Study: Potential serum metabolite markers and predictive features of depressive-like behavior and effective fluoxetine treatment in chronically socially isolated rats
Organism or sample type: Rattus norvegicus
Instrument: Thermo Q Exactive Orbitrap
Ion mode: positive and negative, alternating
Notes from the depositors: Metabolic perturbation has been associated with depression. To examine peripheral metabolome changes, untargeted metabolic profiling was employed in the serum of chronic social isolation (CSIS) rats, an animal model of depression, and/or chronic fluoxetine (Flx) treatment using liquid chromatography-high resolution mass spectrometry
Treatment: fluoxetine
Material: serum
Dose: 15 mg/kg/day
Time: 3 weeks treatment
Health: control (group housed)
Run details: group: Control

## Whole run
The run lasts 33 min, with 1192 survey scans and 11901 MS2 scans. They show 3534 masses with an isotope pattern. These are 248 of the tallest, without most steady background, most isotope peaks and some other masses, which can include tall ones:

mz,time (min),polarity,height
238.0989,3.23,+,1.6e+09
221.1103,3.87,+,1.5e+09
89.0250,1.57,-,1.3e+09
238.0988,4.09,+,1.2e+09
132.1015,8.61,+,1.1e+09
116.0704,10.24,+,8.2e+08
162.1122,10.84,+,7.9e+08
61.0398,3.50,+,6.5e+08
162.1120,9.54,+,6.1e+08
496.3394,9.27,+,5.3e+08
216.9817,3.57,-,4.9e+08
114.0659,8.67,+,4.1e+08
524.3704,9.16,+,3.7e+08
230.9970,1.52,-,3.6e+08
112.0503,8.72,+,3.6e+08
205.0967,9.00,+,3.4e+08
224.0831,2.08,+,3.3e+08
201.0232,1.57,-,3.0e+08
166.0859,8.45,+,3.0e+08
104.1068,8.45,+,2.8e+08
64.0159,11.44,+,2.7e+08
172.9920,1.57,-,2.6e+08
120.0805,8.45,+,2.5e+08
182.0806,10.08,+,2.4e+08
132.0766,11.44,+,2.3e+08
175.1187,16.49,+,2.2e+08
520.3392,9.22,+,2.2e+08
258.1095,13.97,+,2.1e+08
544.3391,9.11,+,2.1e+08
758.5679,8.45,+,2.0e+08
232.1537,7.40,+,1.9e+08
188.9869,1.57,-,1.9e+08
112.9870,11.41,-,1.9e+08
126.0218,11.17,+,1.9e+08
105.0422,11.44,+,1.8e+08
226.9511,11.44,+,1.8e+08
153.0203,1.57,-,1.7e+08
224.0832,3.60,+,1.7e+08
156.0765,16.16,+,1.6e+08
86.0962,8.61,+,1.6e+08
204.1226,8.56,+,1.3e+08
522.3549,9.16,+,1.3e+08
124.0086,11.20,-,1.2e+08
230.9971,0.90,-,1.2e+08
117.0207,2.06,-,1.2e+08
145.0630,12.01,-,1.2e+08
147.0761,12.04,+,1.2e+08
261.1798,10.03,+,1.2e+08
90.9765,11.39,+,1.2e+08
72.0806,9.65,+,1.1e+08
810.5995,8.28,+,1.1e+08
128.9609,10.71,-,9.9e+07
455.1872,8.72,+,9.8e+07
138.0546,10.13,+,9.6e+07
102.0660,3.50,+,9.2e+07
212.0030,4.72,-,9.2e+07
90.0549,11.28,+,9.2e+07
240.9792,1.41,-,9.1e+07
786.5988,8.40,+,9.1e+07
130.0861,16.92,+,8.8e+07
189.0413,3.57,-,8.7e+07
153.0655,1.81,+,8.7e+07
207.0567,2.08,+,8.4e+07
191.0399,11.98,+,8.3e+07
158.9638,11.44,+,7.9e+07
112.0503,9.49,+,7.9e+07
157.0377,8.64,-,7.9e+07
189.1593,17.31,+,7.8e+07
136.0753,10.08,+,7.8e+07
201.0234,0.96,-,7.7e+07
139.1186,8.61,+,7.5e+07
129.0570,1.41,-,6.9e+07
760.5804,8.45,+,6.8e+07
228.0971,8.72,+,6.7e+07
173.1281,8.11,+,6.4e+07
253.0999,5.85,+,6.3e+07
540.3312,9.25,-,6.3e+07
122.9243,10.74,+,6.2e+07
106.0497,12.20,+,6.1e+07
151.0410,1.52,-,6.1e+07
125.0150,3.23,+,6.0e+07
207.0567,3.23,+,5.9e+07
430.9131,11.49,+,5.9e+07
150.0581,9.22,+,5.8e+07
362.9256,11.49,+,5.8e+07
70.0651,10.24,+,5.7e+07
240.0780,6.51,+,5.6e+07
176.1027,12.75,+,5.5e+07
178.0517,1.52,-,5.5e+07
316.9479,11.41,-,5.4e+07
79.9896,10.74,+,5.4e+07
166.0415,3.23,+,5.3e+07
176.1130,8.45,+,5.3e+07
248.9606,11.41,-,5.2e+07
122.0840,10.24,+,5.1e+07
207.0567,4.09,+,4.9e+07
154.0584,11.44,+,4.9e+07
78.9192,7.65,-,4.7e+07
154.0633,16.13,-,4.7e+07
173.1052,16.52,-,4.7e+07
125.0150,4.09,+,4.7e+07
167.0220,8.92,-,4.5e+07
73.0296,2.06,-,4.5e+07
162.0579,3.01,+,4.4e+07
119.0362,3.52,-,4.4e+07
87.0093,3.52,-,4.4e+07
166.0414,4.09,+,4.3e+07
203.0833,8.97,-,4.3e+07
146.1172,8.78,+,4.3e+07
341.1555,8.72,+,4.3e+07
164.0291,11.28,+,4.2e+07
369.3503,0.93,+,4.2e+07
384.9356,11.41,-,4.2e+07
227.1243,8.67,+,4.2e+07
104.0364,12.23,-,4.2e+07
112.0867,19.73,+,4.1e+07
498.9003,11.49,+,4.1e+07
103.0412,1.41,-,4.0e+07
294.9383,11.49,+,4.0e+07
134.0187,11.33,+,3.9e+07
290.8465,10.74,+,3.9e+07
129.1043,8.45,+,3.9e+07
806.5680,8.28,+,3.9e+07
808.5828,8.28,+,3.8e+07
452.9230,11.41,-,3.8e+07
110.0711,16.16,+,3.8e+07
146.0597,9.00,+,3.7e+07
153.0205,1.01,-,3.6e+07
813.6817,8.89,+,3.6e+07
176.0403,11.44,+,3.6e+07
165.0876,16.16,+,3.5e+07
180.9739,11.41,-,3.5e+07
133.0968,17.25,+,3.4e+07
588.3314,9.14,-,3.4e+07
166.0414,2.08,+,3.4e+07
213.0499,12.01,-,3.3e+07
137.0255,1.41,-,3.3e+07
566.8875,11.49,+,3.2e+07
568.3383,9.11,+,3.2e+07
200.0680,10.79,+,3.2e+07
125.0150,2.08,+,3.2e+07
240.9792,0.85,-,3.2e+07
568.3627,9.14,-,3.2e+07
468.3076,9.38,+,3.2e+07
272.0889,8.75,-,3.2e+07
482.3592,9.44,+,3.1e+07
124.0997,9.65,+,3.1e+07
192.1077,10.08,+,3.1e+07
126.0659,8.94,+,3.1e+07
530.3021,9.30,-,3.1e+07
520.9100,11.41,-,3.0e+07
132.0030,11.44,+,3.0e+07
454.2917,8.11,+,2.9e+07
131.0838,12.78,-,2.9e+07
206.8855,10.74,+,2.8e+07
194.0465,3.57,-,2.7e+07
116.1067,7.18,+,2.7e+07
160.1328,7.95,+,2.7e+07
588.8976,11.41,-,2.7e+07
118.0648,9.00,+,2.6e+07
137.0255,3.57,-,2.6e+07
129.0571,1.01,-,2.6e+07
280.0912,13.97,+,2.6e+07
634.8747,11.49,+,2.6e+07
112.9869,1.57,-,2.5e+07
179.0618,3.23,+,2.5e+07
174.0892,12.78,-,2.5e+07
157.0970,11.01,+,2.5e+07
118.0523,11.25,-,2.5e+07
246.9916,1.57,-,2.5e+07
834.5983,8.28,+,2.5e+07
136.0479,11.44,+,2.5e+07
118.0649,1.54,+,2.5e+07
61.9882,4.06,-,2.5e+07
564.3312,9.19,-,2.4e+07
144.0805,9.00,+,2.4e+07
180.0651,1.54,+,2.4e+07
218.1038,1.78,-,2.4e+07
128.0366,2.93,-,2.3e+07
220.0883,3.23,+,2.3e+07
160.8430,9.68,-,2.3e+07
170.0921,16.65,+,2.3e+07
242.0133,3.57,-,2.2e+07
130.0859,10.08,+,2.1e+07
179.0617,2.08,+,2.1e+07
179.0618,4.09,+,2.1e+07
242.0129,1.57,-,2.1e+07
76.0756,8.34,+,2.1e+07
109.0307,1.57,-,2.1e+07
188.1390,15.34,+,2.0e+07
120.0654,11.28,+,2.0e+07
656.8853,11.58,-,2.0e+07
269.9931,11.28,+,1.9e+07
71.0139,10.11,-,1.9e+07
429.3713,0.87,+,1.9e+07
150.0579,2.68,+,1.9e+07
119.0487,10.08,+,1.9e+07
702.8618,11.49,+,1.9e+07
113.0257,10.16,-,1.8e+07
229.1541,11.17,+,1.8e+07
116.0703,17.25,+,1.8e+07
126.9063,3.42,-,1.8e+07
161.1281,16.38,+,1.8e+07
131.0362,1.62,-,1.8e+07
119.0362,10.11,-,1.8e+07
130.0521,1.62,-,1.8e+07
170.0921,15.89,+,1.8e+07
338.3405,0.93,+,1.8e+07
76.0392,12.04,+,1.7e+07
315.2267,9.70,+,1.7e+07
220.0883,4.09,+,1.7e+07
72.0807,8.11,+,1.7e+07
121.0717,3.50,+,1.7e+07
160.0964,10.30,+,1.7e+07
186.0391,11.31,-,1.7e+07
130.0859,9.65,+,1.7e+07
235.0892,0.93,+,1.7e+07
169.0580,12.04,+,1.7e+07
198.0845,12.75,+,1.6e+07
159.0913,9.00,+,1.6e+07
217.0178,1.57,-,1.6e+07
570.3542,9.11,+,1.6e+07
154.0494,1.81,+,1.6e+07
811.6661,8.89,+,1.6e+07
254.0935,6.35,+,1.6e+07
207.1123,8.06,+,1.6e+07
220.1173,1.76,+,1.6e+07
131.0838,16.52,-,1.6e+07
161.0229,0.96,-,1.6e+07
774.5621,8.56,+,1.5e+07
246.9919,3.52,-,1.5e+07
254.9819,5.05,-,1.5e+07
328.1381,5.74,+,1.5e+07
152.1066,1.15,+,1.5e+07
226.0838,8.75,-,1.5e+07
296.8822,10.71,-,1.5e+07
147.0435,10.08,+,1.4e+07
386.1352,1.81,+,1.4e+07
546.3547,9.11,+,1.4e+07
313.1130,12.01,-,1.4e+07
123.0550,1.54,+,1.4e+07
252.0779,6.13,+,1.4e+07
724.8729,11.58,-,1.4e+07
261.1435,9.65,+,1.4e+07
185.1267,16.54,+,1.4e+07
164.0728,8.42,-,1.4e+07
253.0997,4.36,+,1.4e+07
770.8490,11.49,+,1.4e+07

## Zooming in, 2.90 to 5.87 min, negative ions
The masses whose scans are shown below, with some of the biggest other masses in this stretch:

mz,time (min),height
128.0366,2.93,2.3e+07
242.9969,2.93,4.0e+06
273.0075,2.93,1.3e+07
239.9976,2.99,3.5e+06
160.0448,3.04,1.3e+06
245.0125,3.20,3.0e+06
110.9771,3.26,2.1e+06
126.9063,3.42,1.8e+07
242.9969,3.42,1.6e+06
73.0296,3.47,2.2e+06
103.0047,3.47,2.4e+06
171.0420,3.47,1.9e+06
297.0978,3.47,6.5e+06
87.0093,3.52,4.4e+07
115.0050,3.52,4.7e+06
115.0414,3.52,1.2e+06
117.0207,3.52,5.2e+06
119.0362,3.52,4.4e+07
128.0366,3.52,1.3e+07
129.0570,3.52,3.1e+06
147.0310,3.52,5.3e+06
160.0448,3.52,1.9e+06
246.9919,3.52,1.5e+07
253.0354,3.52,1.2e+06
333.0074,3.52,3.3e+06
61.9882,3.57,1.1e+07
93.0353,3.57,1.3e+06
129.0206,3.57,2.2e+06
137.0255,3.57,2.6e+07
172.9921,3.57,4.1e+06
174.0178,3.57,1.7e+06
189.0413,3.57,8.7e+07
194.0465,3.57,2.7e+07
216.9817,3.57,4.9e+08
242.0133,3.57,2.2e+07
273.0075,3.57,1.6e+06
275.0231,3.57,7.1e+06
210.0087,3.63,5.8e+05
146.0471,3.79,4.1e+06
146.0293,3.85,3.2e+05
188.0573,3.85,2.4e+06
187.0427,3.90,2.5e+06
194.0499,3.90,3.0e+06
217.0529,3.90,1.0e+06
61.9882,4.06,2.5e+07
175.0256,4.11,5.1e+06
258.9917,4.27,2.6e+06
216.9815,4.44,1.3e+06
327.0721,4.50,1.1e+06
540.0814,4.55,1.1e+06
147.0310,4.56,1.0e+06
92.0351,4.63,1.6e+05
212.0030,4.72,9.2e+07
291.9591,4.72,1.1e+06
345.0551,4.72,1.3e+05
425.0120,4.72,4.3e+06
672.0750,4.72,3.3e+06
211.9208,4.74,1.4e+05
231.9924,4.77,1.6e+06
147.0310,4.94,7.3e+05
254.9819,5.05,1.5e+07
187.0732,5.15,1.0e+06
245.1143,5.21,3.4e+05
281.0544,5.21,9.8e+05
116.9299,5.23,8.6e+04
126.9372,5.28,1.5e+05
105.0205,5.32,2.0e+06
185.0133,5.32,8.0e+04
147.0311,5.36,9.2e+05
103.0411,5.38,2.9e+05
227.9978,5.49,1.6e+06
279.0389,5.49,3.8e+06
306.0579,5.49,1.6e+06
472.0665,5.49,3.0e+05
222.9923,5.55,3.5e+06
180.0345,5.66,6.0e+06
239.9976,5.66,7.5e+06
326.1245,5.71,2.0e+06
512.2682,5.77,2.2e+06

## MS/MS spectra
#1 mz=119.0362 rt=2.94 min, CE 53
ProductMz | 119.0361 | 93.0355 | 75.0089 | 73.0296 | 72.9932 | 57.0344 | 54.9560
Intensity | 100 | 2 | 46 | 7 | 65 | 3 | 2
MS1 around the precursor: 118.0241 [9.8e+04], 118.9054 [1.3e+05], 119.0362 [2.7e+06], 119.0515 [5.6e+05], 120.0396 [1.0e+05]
Unassigned.

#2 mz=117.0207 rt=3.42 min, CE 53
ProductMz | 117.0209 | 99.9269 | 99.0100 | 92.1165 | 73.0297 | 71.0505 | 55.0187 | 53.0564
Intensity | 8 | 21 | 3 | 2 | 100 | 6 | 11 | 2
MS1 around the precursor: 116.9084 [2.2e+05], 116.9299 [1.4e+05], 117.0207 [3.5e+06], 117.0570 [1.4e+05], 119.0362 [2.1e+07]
Unassigned.

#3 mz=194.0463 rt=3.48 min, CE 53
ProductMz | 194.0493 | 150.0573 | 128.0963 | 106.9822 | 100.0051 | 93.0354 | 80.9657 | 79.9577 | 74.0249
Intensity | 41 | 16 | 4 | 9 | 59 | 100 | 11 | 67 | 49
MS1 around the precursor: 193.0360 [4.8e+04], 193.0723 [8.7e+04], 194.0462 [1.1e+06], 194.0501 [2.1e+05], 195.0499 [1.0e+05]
Composition C6H12NO4S-; not identified further.
Peaks:
74.0249 C2H4NO2-
80.9657 HO3S-
93.0354 C6H5O-
100.0051 C3H2NO3-
194.0493 C6H12NO4S- precursor

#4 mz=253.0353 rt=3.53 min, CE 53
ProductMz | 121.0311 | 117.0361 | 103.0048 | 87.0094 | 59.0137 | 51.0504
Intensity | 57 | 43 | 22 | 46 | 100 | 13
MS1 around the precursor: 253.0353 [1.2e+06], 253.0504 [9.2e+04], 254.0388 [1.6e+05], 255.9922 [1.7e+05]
Unknown.

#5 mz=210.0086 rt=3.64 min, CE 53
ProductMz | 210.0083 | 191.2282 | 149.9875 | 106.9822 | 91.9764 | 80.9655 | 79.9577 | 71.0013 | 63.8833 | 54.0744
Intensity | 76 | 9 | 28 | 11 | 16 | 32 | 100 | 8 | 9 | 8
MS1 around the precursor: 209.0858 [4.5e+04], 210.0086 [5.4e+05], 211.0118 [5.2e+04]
Reads as inorganic or metal-containing ion.

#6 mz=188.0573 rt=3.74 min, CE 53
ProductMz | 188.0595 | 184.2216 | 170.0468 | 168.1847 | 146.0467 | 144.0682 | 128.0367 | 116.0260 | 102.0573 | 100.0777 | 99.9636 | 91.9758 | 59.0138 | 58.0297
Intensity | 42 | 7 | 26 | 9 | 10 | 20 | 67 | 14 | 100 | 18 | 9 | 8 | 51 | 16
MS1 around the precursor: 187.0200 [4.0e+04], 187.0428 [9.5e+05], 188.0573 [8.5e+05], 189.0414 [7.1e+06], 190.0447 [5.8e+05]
Losses from the precursor: H2O to 170.0468, CO2 to 144.0682, C2H4O2 to 128.0367, C3H2O3 to 102.0573.

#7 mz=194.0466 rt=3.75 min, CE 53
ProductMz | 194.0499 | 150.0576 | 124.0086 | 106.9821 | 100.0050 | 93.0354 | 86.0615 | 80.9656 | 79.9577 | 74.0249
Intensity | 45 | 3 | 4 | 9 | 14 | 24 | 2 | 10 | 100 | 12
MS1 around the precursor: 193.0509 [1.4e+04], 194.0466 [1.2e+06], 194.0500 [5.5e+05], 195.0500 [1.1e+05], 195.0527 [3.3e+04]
[M-H]- of C6H13NO4S; a weak lead is MES, O=S(=O)(O)CCN1CCOCC1 or something close to it.
Peaks:
74.0249 C2H4NO2-
80.9656 HO3S-
93.0354 C6H5O-
100.0050 C3H2NO3-
106.9821 C2H3O3S- (loss of C4H9NO)
194.0499 C6H12NO4S- precursor
Ranked candidates for C6H13NO4S [M-H]-:
0.32 MES, O=S(=O)(O)CCN1CCOCC1
0.68 none of these

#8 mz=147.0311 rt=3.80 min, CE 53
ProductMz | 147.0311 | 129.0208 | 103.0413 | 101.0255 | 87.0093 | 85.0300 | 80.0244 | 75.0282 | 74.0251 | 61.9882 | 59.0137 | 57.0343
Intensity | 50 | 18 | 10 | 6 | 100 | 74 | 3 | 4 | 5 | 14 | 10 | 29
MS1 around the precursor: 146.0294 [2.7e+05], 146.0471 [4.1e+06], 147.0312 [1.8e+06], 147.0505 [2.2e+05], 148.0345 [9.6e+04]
Composition C5H7O5-; not identified further.
Peaks:
57.0343 C3H5O- (loss of C2H2O4)
59.0137 C2H3O2- (loss of C3H4O3)
85.0300 C4H5O2- (loss of CH2O3)
87.0093 C3H3O3- (loss of C2H4O2)
101.0255 C4H5O3- (loss of CH2O2)
103.0413 C4H7O3- (loss of CO2)
147.0311 C5H7O5- precursor

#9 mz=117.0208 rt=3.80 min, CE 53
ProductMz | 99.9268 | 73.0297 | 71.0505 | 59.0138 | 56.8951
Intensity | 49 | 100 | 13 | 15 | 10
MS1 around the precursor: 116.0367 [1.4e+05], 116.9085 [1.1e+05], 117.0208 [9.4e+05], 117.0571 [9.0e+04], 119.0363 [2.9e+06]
No annotation.

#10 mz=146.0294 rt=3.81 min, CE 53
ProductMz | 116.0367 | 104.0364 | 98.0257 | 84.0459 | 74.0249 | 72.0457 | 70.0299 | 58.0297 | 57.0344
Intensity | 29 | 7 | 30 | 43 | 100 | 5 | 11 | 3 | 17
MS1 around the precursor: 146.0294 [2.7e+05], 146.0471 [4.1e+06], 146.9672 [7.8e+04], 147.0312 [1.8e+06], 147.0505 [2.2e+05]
Unassigned. The spectrum may be mixed.

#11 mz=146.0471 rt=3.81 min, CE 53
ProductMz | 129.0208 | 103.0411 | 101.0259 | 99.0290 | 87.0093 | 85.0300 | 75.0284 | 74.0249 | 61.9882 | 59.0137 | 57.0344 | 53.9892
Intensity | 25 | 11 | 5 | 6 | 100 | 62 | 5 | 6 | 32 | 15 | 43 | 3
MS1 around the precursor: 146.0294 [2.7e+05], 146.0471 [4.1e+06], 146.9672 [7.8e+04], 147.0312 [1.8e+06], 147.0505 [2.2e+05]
Ion formula probably C5H8NO4-.
Peaks:
57.0344 C3H5O- (loss of C2H3NO3)
59.0137 C2H3O2- (loss of C3H5NO2)
74.0249 C2H4NO2- (loss of C3H4O2)
85.0300 C4H5O2- (loss of CH3NO2)
87.0093 C3H3O3- (loss of C2H5NO)
103.0411 C4H7O3- (loss of HNCO)

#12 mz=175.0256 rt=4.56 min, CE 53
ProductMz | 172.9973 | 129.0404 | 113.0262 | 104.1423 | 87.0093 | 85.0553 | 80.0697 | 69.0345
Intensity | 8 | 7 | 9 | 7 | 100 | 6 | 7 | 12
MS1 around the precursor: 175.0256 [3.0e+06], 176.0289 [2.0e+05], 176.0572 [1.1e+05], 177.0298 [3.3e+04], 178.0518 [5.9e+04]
The ion at 87.0093 would be the monomer if this is a proton-bound dimer.

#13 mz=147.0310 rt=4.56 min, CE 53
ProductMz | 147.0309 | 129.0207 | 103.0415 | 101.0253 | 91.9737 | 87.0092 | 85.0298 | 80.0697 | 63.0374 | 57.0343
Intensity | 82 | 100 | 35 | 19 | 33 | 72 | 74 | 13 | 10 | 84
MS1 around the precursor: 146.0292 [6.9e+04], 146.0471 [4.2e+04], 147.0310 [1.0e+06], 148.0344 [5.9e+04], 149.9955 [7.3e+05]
Composition C5H7O5-; not identified further.
Peaks:
57.0343 C3H5O- (loss of C2H2O4)
85.0298 C4H5O2- (loss of CH2O3)
87.0092 C3H3O3- (loss of C2H4O2)
101.0253 C4H5O3- (loss of CH2O2)
147.0309 C5H7O5- precursor

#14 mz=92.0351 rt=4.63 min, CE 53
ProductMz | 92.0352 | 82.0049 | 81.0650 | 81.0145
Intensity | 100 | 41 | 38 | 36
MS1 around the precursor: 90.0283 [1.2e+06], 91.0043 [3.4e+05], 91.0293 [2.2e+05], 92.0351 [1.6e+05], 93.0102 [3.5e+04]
Ion formula probably C2H6NO3-. Some main peaks are unassigned, so the spectrum may be mixed.

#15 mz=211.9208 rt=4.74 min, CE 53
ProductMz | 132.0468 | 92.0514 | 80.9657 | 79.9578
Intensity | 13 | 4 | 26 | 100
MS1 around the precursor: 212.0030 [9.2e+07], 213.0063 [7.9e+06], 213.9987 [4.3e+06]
Reads as inorganic or metal-containing ion. The spectrum may be mixed.

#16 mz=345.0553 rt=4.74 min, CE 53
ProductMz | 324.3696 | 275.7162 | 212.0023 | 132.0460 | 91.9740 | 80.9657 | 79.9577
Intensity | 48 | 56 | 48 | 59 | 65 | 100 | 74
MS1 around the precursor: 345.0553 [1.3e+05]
Reads as inorganic or metal-containing ion.

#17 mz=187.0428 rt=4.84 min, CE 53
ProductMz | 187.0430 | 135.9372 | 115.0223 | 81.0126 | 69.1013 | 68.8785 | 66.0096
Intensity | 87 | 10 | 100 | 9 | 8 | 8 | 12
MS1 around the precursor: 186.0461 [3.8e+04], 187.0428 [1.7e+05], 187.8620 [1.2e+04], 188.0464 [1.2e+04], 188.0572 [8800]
Formula candidates: C8H11O3S-, score 0.48.

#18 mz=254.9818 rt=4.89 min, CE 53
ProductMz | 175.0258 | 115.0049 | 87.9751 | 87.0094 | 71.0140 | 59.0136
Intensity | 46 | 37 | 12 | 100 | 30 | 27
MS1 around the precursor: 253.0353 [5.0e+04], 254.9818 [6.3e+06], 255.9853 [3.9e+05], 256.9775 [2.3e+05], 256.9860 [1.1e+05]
C6H7O9S-; most likely C6H8O9S as [M-H]-. No structure assigned.
Peaks:
59.0136 C2H3O2-
71.0140 C3H3O2-
87.0094 C3H3O3-
115.0049 C4H3O4-
175.0258 C6H7O6- (loss of SO3)
Ranked candidates for C6H8O9S [M-H]-:
0.43 ascorbic acid 2-sulfate, O=C1OC(C(O)CO)C(O)=C1OS(=O)(=O)O
0.20 Ascorbic acid 3-sulfate, O=C1OC(C(O)CO)C(OS(=O)(=O)O)=C1O
0.37 none of these

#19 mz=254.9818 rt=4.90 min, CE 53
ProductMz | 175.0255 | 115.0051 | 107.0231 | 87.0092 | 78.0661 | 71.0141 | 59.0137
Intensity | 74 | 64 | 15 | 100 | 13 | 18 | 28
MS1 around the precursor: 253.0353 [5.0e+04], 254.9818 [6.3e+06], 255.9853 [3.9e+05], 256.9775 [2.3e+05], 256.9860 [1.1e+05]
C6H7O9S-; most likely C6H8O9S as [M-H]-. No structure assigned.
Peaks:
59.0137 C2H3O2-
71.0141 C3H3O2-
87.0092 C3H3O3-
175.0255 C6H7O6- (loss of SO3)
Ranked candidates for C6H8O9S [M-H]-:
0.43 ascorbic acid 2-sulfate, O=C1OC(C(O)CO)C(O)=C1OS(=O)(=O)O
0.20 Ascorbic acid 3-sulfate, O=C1OC(C(O)CO)C(OS(=O)(=O)O)=C1O
0.37 none of these

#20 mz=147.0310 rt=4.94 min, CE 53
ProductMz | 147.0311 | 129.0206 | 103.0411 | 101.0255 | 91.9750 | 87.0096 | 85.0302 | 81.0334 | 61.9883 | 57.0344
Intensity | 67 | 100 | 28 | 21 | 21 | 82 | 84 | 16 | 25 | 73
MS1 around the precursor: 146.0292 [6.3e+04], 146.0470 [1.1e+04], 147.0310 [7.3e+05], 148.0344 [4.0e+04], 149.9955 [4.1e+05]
Composition C5H7O5-; not identified further.
Peaks:
57.0344 C3H5O- (loss of C2H2O4)
85.0302 C4H5O2- (loss of CH2O3)
87.0096 C3H3O3- (loss of C2H4O2)
101.0255 C4H5O3- (loss of CH2O2)
103.0411 C4H7O3- (loss of CO2)
129.0206 C5H5O4- (loss of H2O)
147.0311 C5H7O5- precursor

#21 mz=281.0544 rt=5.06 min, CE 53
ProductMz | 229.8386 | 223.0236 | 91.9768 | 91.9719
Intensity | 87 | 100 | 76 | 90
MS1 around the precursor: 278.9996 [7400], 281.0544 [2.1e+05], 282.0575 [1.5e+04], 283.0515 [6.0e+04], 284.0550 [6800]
Reads as inorganic or metal-containing ion.

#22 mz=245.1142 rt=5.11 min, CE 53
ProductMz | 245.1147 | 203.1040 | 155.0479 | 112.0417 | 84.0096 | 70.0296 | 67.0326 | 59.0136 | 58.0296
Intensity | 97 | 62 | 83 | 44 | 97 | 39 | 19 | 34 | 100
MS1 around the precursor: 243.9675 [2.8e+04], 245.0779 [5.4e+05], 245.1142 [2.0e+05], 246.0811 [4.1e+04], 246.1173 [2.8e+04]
Losses from the precursor: C2H2O to 203.1040. The spectrum may be mixed.

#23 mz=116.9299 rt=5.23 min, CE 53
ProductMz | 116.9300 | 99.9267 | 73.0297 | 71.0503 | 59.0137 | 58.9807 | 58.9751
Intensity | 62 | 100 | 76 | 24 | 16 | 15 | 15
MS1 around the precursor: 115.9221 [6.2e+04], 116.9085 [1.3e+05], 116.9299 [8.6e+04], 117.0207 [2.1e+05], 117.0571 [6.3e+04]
Not annotated. The spectrum may be mixed.

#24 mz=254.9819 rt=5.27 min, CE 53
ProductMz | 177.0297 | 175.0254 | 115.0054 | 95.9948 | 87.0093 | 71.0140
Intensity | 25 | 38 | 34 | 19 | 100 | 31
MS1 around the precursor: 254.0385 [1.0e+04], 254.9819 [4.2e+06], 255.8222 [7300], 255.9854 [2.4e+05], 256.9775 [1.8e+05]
C6H7O9S-; most likely C6H8O9S as [M-H]-. No structure assigned.
Peaks:
71.0140 C3H3O2-
87.0093 C3H3O3-
175.0254 C6H7O6- (loss of SO3)
Ranked candidates for C6H8O9S [M-H]-:
0.43 ascorbic acid 2-sulfate, O=C1OC(C(O)CO)C(O)=C1OS(=O)(=O)O
0.20 Ascorbic acid 3-sulfate, O=C1OC(C(O)CO)C(OS(=O)(=O)O)=C1O
0.37 none of these

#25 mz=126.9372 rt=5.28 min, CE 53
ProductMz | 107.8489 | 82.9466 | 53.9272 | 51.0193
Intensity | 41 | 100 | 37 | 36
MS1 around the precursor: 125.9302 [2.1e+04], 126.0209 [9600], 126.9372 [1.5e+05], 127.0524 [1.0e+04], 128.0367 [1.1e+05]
Reads as inorganic or metal-containing ion.

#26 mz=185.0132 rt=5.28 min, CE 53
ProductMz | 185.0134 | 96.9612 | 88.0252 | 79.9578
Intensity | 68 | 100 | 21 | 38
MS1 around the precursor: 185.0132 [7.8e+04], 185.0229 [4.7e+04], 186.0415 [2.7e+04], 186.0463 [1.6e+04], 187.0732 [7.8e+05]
Ion formula probably C4H11O4P2-. This scan alone may not settle the call.

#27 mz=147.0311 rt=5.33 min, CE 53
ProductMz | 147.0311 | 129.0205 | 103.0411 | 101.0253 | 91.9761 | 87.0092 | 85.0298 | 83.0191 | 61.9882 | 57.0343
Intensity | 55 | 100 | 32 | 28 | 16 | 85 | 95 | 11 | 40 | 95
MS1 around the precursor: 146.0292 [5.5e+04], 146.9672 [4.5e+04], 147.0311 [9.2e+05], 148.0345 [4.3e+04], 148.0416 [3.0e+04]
Composition C5H7O5-; not identified further.
Peaks:
57.0343 C3H5O- (loss of C2H2O4)
85.0298 C4H5O2- (loss of CH2O3)
87.0092 C3H3O3- (loss of C2H4O2)
101.0253 C4H5O3- (loss of CH2O2)
103.0411 C4H7O3- (loss of CO2)
129.0205 C5H5O4- (loss of H2O)
147.0311 C5H7O5- precursor

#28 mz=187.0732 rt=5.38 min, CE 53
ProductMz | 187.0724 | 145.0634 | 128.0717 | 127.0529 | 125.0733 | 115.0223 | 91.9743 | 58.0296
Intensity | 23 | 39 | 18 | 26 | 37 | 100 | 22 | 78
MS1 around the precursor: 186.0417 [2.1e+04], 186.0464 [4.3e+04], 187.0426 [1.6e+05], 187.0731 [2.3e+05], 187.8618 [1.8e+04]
Composition C7H11N2O4-; not identified further.

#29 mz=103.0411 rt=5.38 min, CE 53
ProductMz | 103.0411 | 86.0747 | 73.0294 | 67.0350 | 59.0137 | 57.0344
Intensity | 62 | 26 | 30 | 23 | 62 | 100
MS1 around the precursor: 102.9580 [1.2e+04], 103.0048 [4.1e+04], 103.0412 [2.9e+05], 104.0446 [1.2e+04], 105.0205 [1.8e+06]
Not annotated.

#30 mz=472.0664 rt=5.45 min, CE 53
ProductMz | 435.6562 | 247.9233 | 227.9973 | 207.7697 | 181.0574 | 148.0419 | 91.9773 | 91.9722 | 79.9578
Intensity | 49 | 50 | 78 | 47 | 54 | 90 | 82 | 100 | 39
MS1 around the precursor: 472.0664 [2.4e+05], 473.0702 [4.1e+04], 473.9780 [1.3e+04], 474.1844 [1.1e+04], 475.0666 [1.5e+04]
Reads as inorganic or metal-containing ion.

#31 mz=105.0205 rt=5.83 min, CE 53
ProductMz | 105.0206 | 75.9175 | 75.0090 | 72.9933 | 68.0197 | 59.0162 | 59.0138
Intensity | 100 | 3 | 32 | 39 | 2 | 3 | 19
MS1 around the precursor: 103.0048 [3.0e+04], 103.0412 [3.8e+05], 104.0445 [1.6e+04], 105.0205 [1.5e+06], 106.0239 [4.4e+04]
Unknown.

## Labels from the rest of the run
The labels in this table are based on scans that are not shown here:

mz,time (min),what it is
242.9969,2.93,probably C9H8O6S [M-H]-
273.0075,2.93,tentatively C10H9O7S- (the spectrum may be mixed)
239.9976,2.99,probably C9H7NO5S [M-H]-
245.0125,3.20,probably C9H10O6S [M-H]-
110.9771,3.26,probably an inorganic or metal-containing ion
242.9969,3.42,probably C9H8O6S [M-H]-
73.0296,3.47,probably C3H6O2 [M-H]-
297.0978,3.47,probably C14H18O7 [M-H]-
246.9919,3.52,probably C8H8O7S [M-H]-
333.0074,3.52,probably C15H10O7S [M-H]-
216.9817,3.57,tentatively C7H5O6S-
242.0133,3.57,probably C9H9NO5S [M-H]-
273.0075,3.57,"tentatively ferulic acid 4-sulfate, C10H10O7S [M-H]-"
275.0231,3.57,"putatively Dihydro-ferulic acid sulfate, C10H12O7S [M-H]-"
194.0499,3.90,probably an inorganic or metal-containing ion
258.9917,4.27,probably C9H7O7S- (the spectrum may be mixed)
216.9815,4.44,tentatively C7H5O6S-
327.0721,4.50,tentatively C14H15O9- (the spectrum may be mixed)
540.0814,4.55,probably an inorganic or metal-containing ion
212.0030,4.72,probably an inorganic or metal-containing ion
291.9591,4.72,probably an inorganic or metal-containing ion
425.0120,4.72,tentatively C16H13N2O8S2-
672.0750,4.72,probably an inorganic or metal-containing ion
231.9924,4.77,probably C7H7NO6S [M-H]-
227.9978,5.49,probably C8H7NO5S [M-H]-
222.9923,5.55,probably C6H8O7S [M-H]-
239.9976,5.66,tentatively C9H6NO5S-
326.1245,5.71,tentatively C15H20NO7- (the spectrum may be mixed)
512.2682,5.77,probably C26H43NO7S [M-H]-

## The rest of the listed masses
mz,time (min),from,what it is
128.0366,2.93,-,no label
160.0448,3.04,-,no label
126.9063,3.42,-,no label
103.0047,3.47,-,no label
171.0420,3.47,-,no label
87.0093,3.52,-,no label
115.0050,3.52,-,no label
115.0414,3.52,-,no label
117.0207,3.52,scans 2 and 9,no label
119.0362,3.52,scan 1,no label
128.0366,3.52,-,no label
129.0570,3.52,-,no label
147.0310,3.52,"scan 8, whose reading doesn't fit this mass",no label
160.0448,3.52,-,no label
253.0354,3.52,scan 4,no label
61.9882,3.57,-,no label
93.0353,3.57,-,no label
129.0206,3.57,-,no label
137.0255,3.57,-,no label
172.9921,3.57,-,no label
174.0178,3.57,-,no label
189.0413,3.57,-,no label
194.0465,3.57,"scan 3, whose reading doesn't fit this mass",no label
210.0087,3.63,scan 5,probably an inorganic or metal-containing ion
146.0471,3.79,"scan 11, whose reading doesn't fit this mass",no label
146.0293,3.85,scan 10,no label
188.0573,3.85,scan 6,no label
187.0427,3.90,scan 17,no label
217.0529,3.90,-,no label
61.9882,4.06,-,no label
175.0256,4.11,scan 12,no label
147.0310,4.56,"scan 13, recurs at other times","C5H7O5- (perhaps background, or a peak's tail)"
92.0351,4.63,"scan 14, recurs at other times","tentatively C2H6NO3- (the spectrum may be mixed) (perhaps background, or a peak's tail)"
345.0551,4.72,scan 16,probably an inorganic or metal-containing ion
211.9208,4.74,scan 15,probably an inorganic or metal-containing ion
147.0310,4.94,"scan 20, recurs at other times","C5H7O5- (perhaps background, or a peak's tail)"
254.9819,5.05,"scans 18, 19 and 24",probably C6H8O9S [M-H]-
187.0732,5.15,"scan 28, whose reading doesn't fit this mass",no label
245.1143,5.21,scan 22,no label
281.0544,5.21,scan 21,probably an inorganic or metal-containing ion
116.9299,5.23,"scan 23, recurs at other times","no label (perhaps background, or a peak's tail)"
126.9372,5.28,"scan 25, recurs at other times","probably an inorganic or metal-containing ion (perhaps background, or a peak's tail)"
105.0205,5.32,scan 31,no label
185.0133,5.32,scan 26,tentatively C4H11O4P2-
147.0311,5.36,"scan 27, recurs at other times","C5H7O5- (perhaps background, or a peak's tail)"
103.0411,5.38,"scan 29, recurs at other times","no label (perhaps background, or a peak's tail)"
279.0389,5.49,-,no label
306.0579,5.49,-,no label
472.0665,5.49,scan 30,probably an inorganic or metal-containing ion
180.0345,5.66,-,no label